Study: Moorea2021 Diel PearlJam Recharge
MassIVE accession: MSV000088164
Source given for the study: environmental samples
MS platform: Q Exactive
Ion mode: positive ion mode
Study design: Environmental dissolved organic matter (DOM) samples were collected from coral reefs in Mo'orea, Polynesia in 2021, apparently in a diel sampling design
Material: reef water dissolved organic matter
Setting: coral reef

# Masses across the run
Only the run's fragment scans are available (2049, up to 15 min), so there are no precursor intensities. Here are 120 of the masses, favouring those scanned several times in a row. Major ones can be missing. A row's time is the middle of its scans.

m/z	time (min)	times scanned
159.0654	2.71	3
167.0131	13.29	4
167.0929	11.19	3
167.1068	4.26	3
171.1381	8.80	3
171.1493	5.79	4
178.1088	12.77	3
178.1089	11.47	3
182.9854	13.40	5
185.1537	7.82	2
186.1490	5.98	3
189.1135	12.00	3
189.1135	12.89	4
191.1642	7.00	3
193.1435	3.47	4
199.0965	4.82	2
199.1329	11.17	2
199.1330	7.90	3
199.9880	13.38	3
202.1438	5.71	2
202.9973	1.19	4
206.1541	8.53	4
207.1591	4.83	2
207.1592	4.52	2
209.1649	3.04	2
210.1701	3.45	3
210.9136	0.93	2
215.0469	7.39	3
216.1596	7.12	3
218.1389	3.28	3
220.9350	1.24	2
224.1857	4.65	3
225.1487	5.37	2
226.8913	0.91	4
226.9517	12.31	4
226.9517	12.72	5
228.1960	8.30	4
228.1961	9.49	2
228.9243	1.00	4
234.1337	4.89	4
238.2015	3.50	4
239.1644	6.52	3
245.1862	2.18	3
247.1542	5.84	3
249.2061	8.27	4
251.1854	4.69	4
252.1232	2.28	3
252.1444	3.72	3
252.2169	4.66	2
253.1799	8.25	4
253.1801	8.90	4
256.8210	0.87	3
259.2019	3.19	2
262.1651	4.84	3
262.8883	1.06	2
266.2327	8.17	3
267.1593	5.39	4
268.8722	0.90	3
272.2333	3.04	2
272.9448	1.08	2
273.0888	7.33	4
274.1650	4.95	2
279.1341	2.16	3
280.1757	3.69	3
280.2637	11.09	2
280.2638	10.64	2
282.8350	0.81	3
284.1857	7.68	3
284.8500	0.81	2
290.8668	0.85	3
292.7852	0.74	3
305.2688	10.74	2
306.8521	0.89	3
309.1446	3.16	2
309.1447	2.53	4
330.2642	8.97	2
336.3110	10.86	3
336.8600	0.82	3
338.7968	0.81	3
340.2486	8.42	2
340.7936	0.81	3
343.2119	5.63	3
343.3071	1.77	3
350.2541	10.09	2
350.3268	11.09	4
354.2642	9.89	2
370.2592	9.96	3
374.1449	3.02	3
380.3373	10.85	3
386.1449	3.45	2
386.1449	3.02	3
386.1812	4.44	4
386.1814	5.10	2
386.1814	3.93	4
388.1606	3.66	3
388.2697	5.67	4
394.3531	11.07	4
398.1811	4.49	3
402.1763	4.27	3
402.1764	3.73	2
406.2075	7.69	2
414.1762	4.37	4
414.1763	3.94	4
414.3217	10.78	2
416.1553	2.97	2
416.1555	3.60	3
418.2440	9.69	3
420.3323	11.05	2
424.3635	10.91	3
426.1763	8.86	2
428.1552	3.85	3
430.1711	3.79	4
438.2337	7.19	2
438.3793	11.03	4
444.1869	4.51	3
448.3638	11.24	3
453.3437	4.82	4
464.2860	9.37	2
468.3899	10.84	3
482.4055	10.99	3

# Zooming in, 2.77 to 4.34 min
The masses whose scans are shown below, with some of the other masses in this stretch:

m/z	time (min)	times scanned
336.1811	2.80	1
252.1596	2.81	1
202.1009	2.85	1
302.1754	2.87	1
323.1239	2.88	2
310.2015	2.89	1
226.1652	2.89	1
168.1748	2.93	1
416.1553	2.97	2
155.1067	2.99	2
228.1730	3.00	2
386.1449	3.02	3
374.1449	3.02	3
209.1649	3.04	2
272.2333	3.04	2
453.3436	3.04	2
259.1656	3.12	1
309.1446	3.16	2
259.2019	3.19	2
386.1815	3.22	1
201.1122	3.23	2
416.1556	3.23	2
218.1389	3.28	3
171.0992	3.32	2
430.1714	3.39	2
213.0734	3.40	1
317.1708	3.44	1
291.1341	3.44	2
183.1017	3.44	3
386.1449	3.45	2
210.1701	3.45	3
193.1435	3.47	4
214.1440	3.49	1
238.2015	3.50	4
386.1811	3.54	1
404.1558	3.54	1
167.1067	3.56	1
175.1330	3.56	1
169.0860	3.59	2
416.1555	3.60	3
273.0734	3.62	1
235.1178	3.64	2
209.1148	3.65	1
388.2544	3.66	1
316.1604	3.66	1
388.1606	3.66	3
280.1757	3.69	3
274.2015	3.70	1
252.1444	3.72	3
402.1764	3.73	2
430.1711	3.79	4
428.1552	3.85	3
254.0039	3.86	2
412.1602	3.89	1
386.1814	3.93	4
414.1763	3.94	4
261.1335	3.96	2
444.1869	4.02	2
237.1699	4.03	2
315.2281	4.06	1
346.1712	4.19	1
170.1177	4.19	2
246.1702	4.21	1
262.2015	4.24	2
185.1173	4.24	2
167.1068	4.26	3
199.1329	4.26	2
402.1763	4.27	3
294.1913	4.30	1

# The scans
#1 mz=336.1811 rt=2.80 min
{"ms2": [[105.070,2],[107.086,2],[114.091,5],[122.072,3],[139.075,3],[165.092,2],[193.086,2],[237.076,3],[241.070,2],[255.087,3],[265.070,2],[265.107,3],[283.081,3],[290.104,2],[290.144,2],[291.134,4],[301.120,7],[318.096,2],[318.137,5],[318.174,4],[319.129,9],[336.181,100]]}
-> Best ion formula, uncertain: C18H26NO5+.

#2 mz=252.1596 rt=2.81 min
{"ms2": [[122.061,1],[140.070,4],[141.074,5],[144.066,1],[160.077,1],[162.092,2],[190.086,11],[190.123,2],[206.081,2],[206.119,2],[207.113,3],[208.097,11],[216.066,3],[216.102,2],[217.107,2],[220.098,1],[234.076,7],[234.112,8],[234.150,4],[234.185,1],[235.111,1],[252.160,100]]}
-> Best ion formula, uncertain: C14H22NO3+.
Peaks:
- 122.061 C7H8NO+
- 140.070 C7H10NO2+
- 144.066 C6H10NO3+
- 162.092 C10H12NO+
- 190.086 C11H12NO2+
- 190.123 C12H16NO+
- 206.119 C12H16NO2+
- 208.097 C11H14NO3+
- 234.150 C14H20NO2+
- 252.160 C14H22NO3+ (precursor)

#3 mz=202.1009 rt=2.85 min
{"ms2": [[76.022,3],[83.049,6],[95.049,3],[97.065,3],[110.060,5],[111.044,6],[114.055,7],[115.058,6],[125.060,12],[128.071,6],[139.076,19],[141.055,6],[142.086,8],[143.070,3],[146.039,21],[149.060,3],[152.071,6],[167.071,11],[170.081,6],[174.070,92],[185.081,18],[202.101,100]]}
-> Ion C8H16N3OS+, likely [M+H]+ of C8H15N3OS; structure open. This scan alone may not settle the call.
Peaks:
- 83.049 C5H7O+
- 110.060 C6H8NO+
- 115.058 C6H11S+
- 146.039 C4H8N3OS+
- 174.070 C6H12N3OS+
- 202.101 C8H16N3OS+ (precursor)

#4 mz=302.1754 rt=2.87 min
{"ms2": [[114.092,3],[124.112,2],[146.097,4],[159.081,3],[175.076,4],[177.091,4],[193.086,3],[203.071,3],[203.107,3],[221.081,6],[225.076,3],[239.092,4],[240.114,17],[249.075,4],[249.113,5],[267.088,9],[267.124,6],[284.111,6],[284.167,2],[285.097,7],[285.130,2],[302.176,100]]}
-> Best ion formula, uncertain: C18H24NO3+.

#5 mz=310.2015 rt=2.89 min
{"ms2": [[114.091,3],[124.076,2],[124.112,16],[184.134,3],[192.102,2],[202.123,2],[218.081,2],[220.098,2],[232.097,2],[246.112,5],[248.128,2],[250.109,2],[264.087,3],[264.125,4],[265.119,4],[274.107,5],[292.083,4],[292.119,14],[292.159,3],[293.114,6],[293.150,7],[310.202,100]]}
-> Best ion formula, uncertain: C17H28NO4+. This scan alone may not settle the call.

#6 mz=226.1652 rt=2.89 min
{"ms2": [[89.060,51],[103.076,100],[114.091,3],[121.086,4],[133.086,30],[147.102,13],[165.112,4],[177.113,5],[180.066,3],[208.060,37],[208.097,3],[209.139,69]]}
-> Likely COCCOCCOCCOCCO (C9H20O5, [M+NH4]+). Likely class: Organooxygen compounds.
Peaks:
- 89.060 C4H9O2+
- 103.076 C5H11O2+
- 133.086 C6H13O3+
- 147.102 C7H15O3+
- 165.112 C7H17O4+
- 177.113 C8H17O4+
- 209.139 C9H21O5+
Possible structures for C9H20O5 [M+NH4]+ (probability):
- COCCOCCOCCOCCO, p=71%
- something else, p=29%

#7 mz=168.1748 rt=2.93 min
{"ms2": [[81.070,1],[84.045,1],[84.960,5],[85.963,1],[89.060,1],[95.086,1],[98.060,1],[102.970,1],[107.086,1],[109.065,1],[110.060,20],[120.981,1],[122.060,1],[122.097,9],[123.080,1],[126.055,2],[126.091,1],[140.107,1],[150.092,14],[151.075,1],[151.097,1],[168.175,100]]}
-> Best ion formula, uncertain: C11H22N+. This spectrum alone may not be enough to confirm it.

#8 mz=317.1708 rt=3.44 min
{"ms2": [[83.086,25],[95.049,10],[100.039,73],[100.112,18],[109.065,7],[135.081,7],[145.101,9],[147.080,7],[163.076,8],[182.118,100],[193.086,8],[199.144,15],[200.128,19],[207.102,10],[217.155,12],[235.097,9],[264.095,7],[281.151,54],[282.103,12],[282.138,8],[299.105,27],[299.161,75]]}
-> Tentatively O=C(O)CCC(=O)NCCCCCCNC(=O)CCC(=O)O (C14H24N2O6, [M+H]+). Likely class: Carboxylic acids and derivatives.
Peaks:
- 83.086 C6H11+
- 95.049 C6H7O+
- 100.039 C4H6NO2+
- 100.112 C6H14N+
- 109.065 C7H9O+
- 135.081 C9H11O+
- 145.101 C11H13+
- 147.080 C10H11O+
- 163.076 C10H11O2+
- 182.118 C10H16NO2+
- 193.086 C11H13O3+
- 199.144 C10H19N2O2+
- 200.128 C10H18NO3+
- 207.102 C12H15O3+
- 217.155 C10H21N2O3+
- 235.097 C13H15O4+
- 281.151 C14H21N2O4+
- 299.161 C14H23N2O5+
Possible structures for C14H24N2O6 [M+H]+ (probability):
- O=C(O)CCC(=O)NCCCCCCNC(=O)CCC(=O)O, p=68%
- something else, p=32%

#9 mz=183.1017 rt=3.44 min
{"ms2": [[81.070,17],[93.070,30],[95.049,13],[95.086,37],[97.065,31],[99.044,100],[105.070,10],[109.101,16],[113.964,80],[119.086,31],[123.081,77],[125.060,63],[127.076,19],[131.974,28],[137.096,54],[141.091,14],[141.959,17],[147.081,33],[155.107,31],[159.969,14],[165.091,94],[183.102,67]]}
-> Ion C10H15O3+, likely [M+H]+ of C10H14O3; structure open.
Peaks:
- 81.070 C6H9+
- 93.070 C7H9+
- 95.049 C6H7O+
- 95.086 C7H11+
- 97.065 C6H9O+
- 99.044 C5H7O2+
- 105.070 C8H9+
- 109.101 C8H13+
- 119.086 C9H11+
- 123.081 C8H11O+
- 125.060 C7H9O2+
- 127.076 C7H11O2+
- 137.096 C9H13O+
- 141.091 C8H13O2+
- 147.081 C10H11O+
- 155.107 C9H15O2+
- 165.091 C10H13O2+
- 183.102 C10H15O3+ (precursor)

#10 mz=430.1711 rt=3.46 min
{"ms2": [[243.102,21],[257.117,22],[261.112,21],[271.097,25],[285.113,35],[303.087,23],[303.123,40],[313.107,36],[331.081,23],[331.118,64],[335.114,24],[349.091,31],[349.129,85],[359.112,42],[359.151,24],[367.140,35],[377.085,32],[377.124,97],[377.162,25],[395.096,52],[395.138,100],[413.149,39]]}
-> Ion C19H28NO10+, likely [M+NH4]+ of C19H24O10; structure open.
Peaks:
- 257.117 C16H17O3+
- 261.112 C15H17O4+
- 271.097 C16H15O4+
- 285.113 C17H17O4+
- 303.087 C16H15O6+
- 303.123 C17H19O5+
- 313.107 C18H17O5+
- 331.081 C17H15O7+
- 331.118 C18H19O6+
- 349.091 C17H17O8+
- 349.129 C18H21O7+
- 359.112 C19H19O7+
- 367.140 C18H23O8+
- 377.124 C19H21O8+

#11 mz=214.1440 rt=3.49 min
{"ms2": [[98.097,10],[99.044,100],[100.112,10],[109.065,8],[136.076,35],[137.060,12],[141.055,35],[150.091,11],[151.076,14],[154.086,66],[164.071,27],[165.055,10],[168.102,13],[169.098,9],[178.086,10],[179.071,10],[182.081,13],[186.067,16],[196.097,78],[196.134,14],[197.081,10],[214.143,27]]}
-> Ion C11H20NO3+, likely [M+H]+ of C11H19NO3; structure open.
Peaks:
- 98.097 C6H12N+
- 99.044 C5H7O2+
- 100.112 C6H14N+
- 109.065 C7H9O+
- 136.076 C8H10NO+
- 137.060 C8H9O2+
- 141.055 C7H9O3+
- 150.091 C9H12NO+
- 151.076 C9H11O2+
- 154.086 C8H12NO2+
- 168.102 C9H14NO2+
- 196.134 C11H18NO2+
- 214.143 C11H20NO3+ (precursor)

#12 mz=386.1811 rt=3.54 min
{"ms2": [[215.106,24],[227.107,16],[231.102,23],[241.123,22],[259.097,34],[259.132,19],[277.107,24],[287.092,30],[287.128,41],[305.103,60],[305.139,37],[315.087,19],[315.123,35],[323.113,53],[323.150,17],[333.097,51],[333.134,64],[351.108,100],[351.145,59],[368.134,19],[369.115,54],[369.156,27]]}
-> Ion C18H28NO8+, likely [M+NH4]+ of C18H24O8; structure open.
Peaks:
- 227.107 C15H15O2+
- 241.123 C16H17O2+
- 259.097 C15H15O4+
- 259.132 C16H19O3+
- 277.107 C15H17O5+
- 287.092 C16H15O5+
- 287.128 C17H19O4+
- 305.103 C16H17O6+
- 305.139 C17H21O5+
- 315.123 C18H19O5+
- 323.113 C16H19O7+
- 323.150 C17H23O6+
- 333.134 C18H21O6+
- 351.145 C18H23O7+
- 369.156 C18H25O8+

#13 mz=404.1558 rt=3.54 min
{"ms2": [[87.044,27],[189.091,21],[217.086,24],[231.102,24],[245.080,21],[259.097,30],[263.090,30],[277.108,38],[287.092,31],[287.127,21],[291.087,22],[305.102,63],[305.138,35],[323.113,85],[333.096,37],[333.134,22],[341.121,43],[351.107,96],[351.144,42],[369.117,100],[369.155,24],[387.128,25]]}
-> Ion C17H26NO10+, likely [M+NH4]+ of C17H22O10; structure open.
Peaks:
- 87.044 C4H7O2+
- 189.091 C12H13O2+
- 217.086 C13H13O3+
- 231.102 C14H15O3+
- 245.080 C14H13O4+
- 259.097 C15H15O4+
- 277.108 C15H17O5+
- 287.092 C16H15O5+
- 291.087 C15H15O6+
- 305.102 C16H17O6+
- 323.113 C16H19O7+
- 333.096 C17H17O7+
- 351.107 C17H19O8+
- 387.128 C17H23O10+

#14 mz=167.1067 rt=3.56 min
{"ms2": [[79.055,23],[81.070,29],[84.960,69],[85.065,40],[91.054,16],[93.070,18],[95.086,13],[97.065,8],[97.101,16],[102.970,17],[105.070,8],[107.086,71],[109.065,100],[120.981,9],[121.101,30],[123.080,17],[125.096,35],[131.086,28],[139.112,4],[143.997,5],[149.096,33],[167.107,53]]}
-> Ion C10H15O2+, likely [M+H]+ of C10H14O2; structure open.
Peaks:
- 79.055 C6H7+
- 81.070 C6H9+
- 85.065 C5H9O+
- 91.054 C7H7+
- 93.070 C7H9+
- 95.086 C7H11+
- 97.065 C6H9O+
- 97.101 C7H13+
- 105.070 C8H9+
- 107.086 C8H11+
- 109.065 C7H9O+
- 121.101 C9H13+
- 123.080 C8H11O+
- 125.096 C8H13O+
- 131.086 C10H11+
- 149.096 C10H13O+
- 167.107 C10H15O2+ (precursor)

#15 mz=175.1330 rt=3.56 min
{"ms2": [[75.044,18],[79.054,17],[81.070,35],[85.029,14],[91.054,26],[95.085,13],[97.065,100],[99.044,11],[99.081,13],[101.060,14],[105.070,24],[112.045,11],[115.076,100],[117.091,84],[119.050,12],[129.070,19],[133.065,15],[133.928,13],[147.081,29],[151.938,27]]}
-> Ion C9H19O3+, likely [M+H]+ of C9H18O3; structure open.
Peaks:
- 75.044 C3H7O2+
- 79.054 C6H7+
- 81.070 C6H9+
- 85.029 C4H5O2+
- 91.054 C7H7+
- 95.085 C7H11+
- 97.065 C6H9O+
- 99.081 C6H11O+
- 101.060 C5H9O2+
- 105.070 C8H9+
- 115.076 C6H11O2+
- 117.091 C6H13O2+
Possible structures for C9H18O3 [M+H]+ (probability):
- 1-prop-2-enoxy-3-propoxypropan-2-ol, C=CCOCC(O)COCCC, p=23%
- something else, p=77%

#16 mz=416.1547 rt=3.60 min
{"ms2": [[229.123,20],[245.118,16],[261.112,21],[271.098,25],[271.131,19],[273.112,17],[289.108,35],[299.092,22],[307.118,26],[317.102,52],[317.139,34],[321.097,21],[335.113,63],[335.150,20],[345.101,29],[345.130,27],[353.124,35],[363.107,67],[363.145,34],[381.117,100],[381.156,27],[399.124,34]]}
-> Ion C18H26NO10+, likely [M+NH4]+ of C18H22O10; structure open.
Peaks:
- 229.123 C15H17O2+
- 245.118 C15H17O3+
- 261.112 C15H17O4+
- 273.112 C16H17O4+
- 289.108 C16H17O5+
- 299.092 C17H15O5+
- 307.118 C16H19O6+
- 317.102 C17H17O6+
- 321.097 C16H17O7+
- 335.113 C17H19O7+
- 353.124 C17H21O8+
- 363.107 C18H19O8+

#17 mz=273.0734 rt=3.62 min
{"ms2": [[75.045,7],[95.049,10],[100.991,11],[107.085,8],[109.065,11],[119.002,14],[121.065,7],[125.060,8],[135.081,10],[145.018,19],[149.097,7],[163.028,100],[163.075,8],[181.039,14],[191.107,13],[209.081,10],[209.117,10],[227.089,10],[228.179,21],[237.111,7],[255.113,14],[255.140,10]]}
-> By mass alone: 149.097 C10H13O+, 135.081 C9H11O+, 125.060 C7H9O2+, 121.065 C8H9O+, 109.065 C7H9O+, 107.085 C8H11+, 95.049 C6H7O+, 75.045 C3H7O2+.

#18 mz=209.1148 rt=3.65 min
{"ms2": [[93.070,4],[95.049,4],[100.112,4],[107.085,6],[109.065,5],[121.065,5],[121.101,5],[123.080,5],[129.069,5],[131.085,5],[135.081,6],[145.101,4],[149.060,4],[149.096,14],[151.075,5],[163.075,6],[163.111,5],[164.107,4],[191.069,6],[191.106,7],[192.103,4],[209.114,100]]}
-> The ion is C10H18NaO3+. This ion alone may not settle the call.

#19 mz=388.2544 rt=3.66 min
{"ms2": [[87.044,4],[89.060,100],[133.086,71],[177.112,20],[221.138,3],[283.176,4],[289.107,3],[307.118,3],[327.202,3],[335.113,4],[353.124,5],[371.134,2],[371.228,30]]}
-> Tentatively Octaethylene glycol, OCCOCCOCCOCCOCCOCCOCCOCCO (C16H34O9, [M+NH4]+).
Peaks:
- 87.044 C4H7O2+
- 89.060 C4H9O2+
- 133.086 C6H13O3+
- 177.112 C8H17O4+
- 371.228 C16H35O9+
Possible structures for C16H34O9 [M+NH4]+ (probability):
- Octaethylene glycol, OCCOCCOCCOCCOCCOCCOCCOCCO, p=61%
- something else, p=39%

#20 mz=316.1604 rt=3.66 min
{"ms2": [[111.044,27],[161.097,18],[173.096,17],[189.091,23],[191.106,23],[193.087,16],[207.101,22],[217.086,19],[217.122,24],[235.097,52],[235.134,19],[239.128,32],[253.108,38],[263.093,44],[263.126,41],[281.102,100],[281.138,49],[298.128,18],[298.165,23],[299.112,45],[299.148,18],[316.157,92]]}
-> Best ion formula, uncertain: C11H26NO9+. This ion alone may not settle the call. Some main peaks are unassigned, so the spectrum may be mixed.

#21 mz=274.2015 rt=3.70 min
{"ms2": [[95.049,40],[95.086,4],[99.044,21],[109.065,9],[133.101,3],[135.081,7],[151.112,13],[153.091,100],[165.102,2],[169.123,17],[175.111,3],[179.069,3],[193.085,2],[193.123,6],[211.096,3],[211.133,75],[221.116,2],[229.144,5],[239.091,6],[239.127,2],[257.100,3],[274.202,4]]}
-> The ion is C14H28NO4+. This scan alone may not settle the call.
Peaks:
- 95.049 C6H7O+
- 95.086 C7H11+
- 99.044 C5H7O2+
- 109.065 C7H9O+
- 135.081 C9H11O+
- 169.123 C10H17O2+
- 193.123 C12H17O2+
- 211.133 C12H19O3+
- 229.144 C12H21O4+
- 274.202 C14H28NO4+ (precursor)

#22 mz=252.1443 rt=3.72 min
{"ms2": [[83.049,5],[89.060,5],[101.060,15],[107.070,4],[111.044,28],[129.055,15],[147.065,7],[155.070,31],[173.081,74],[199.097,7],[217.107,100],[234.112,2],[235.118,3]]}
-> Tentatively 6-[2-(2-hydroxyethoxy)ethoxy]-6-oxohexanoic acid, O=C(O)CCCCC(=O)OCCOCCO (C10H18O6, [M+NH4]+).
Peaks:
- 83.049 C5H7O+
- 89.060 C4H9O2+
- 101.060 C5H9O2+
- 111.044 C6H7O2+
- 129.055 C6H9O3+
- 147.065 C6H11O4+
- 155.070 C8H11O3+
- 173.081 C8H13O4+
- 199.097 C10H15O4+
- 217.107 C10H17O5+
Possible structures for C10H18O6 [M+NH4]+ (probability):
- 6-[2-(2-hydroxyethoxy)ethoxy]-6-oxohexanoic acid, O=C(O)CCCCC(=O)OCCOCCO, p=64%
- bis(2-hydroxyethyl) hexanedioate, O=C(CCCCC(=O)OCCO)OCCO, p=15%
- something else, p=21%

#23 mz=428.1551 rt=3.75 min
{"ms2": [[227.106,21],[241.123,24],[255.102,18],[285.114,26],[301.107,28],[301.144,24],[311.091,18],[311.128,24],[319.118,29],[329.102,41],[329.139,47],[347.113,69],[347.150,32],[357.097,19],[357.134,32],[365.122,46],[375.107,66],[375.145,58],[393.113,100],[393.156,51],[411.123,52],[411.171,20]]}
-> Ion C19H26NO10+, likely [M+NH4]+ of C19H22O10; structure open.
Peaks:
- 227.106 C15H15O2+
- 241.123 C16H17O2+
- 255.102 C16H15O3+
- 301.107 C17H17O5+
- 301.144 C18H21O4+
- 311.091 C18H15O5+
- 319.118 C17H19O6+
- 329.102 C18H17O6+
- 347.113 C18H19O7+
- 357.097 C19H17O7+
- 375.107 C19H19O8+

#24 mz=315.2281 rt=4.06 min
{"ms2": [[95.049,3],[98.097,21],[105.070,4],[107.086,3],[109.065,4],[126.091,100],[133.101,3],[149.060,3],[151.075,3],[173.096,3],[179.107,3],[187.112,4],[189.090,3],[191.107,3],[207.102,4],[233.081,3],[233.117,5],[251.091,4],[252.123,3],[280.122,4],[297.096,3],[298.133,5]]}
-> Best ion formula, uncertain: C16H31N2O4+.
Peaks:
- 98.097 C6H12N+
- 105.070 C8H9+
- 126.091 C7H12NO+

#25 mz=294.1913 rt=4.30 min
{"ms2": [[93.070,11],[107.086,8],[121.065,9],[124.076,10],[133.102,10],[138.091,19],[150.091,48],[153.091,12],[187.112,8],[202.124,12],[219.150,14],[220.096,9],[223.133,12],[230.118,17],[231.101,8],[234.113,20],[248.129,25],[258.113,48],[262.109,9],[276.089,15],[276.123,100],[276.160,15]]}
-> Best ion formula, uncertain: C13H28NO6+. This ion alone may not settle the call.

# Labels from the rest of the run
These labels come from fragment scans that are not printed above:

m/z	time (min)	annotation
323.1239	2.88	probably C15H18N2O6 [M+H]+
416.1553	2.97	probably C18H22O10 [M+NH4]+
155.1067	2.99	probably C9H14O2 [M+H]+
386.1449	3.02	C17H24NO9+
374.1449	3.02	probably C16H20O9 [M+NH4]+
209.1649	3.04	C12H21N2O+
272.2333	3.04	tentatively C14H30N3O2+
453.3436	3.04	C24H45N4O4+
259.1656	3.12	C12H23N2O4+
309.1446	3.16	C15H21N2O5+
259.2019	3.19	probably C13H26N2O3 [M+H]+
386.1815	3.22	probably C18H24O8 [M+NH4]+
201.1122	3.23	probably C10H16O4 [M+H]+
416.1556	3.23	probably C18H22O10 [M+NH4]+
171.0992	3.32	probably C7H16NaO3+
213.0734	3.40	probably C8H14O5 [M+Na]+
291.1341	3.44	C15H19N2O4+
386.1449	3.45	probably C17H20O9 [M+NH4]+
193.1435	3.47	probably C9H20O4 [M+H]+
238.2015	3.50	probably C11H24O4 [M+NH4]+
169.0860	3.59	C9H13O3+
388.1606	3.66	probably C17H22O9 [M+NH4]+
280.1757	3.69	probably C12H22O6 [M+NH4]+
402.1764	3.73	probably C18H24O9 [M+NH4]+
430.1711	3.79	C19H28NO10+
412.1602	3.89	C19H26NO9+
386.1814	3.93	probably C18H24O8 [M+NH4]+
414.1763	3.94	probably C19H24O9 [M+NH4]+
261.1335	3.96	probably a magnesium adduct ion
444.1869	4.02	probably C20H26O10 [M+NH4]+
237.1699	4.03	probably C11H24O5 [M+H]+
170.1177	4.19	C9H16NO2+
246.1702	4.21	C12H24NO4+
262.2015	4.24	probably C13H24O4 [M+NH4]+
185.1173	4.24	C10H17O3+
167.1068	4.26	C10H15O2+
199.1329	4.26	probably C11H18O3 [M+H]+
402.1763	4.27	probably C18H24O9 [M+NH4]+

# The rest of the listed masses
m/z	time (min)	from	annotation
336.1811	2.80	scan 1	tentatively C18H26NO5+
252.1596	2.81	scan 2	tentatively C14H22NO3+
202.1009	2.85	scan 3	probably C8H15N3OS [M+H]+
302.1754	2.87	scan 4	tentatively C18H24NO3+
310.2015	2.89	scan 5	tentatively C17H28NO4+
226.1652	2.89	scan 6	likely COCCOCCOCCOCCO, C9H20O5 [M+NH4]+, usually a lab contaminant
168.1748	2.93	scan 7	tentatively C11H22N+
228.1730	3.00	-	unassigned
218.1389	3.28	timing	probably [M+NH4]+ of the molecule that gives 201.1122 (C10H16O4)
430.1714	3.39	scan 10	probably C19H24O10 [M+NH4]+
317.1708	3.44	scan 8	tentatively O=C(O)CCC(=O)NCCCCCCNC(=O)CCC(=O)O, C14H24N2O6 [M+H]+, usually a lab contaminant
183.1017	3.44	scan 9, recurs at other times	probably C10H14O3 [M+H]+ (perhaps background, or a peak's tail)
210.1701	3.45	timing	probably [M+NH4]+ of the molecule that gives 193.1435 (C9H20O4)
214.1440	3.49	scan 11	probably C11H19NO3 [M+H]+
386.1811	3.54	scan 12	probably C18H24O8 [M+NH4]+
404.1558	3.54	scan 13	probably C17H22O10 [M+NH4]+
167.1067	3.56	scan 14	probably C10H14O2 [M+H]+
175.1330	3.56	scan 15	probably C9H18O3 [M+H]+
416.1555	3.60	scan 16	probably C18H22O10 [M+NH4]+
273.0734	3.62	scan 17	unassigned
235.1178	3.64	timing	probably [M+H]+ of the molecule that gives 252.1444 (C10H18O6), usually a lab contaminant
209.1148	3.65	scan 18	probably C10H18NaO3+
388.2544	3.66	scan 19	tentatively Octaethylene glycol, C16H34O9 [M+NH4]+, usually a lab contaminant
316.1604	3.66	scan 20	tentatively C11H26NO9+ (the spectrum may be mixed)
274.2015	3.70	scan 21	probably C14H28NO4+
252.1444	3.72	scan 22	tentatively 6-[2-(2-hydroxyethoxy)ethoxy]-6-oxohexanoic acid, C10H18O6 [M+NH4]+, usually a lab contaminant
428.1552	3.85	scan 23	probably C19H22O10 [M+NH4]+
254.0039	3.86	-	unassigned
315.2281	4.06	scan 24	tentatively C16H31N2O4+
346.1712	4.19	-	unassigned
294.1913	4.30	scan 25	tentatively C13H28NO6+

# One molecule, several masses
- At 3.23 min, 2 masses probably come from one molecule, C10H16O4: 201.1122 [M+H]+ and 218.1389 [M+NH4]+.
- At 3.47 min, 2 masses probably come from one molecule, C9H20O4: 193.1435 [M+H]+ and 210.1701 [M+NH4]+.
- At 3.72 min, 2 masses probably come from one molecule, tentatively 6-[2-(2-hydroxyethoxy)ethoxy]-6-oxohexanoic acid (C10H18O6), usually a lab contaminant: 252.1444 [M+NH4]+ and 235.1178 [M+H]+.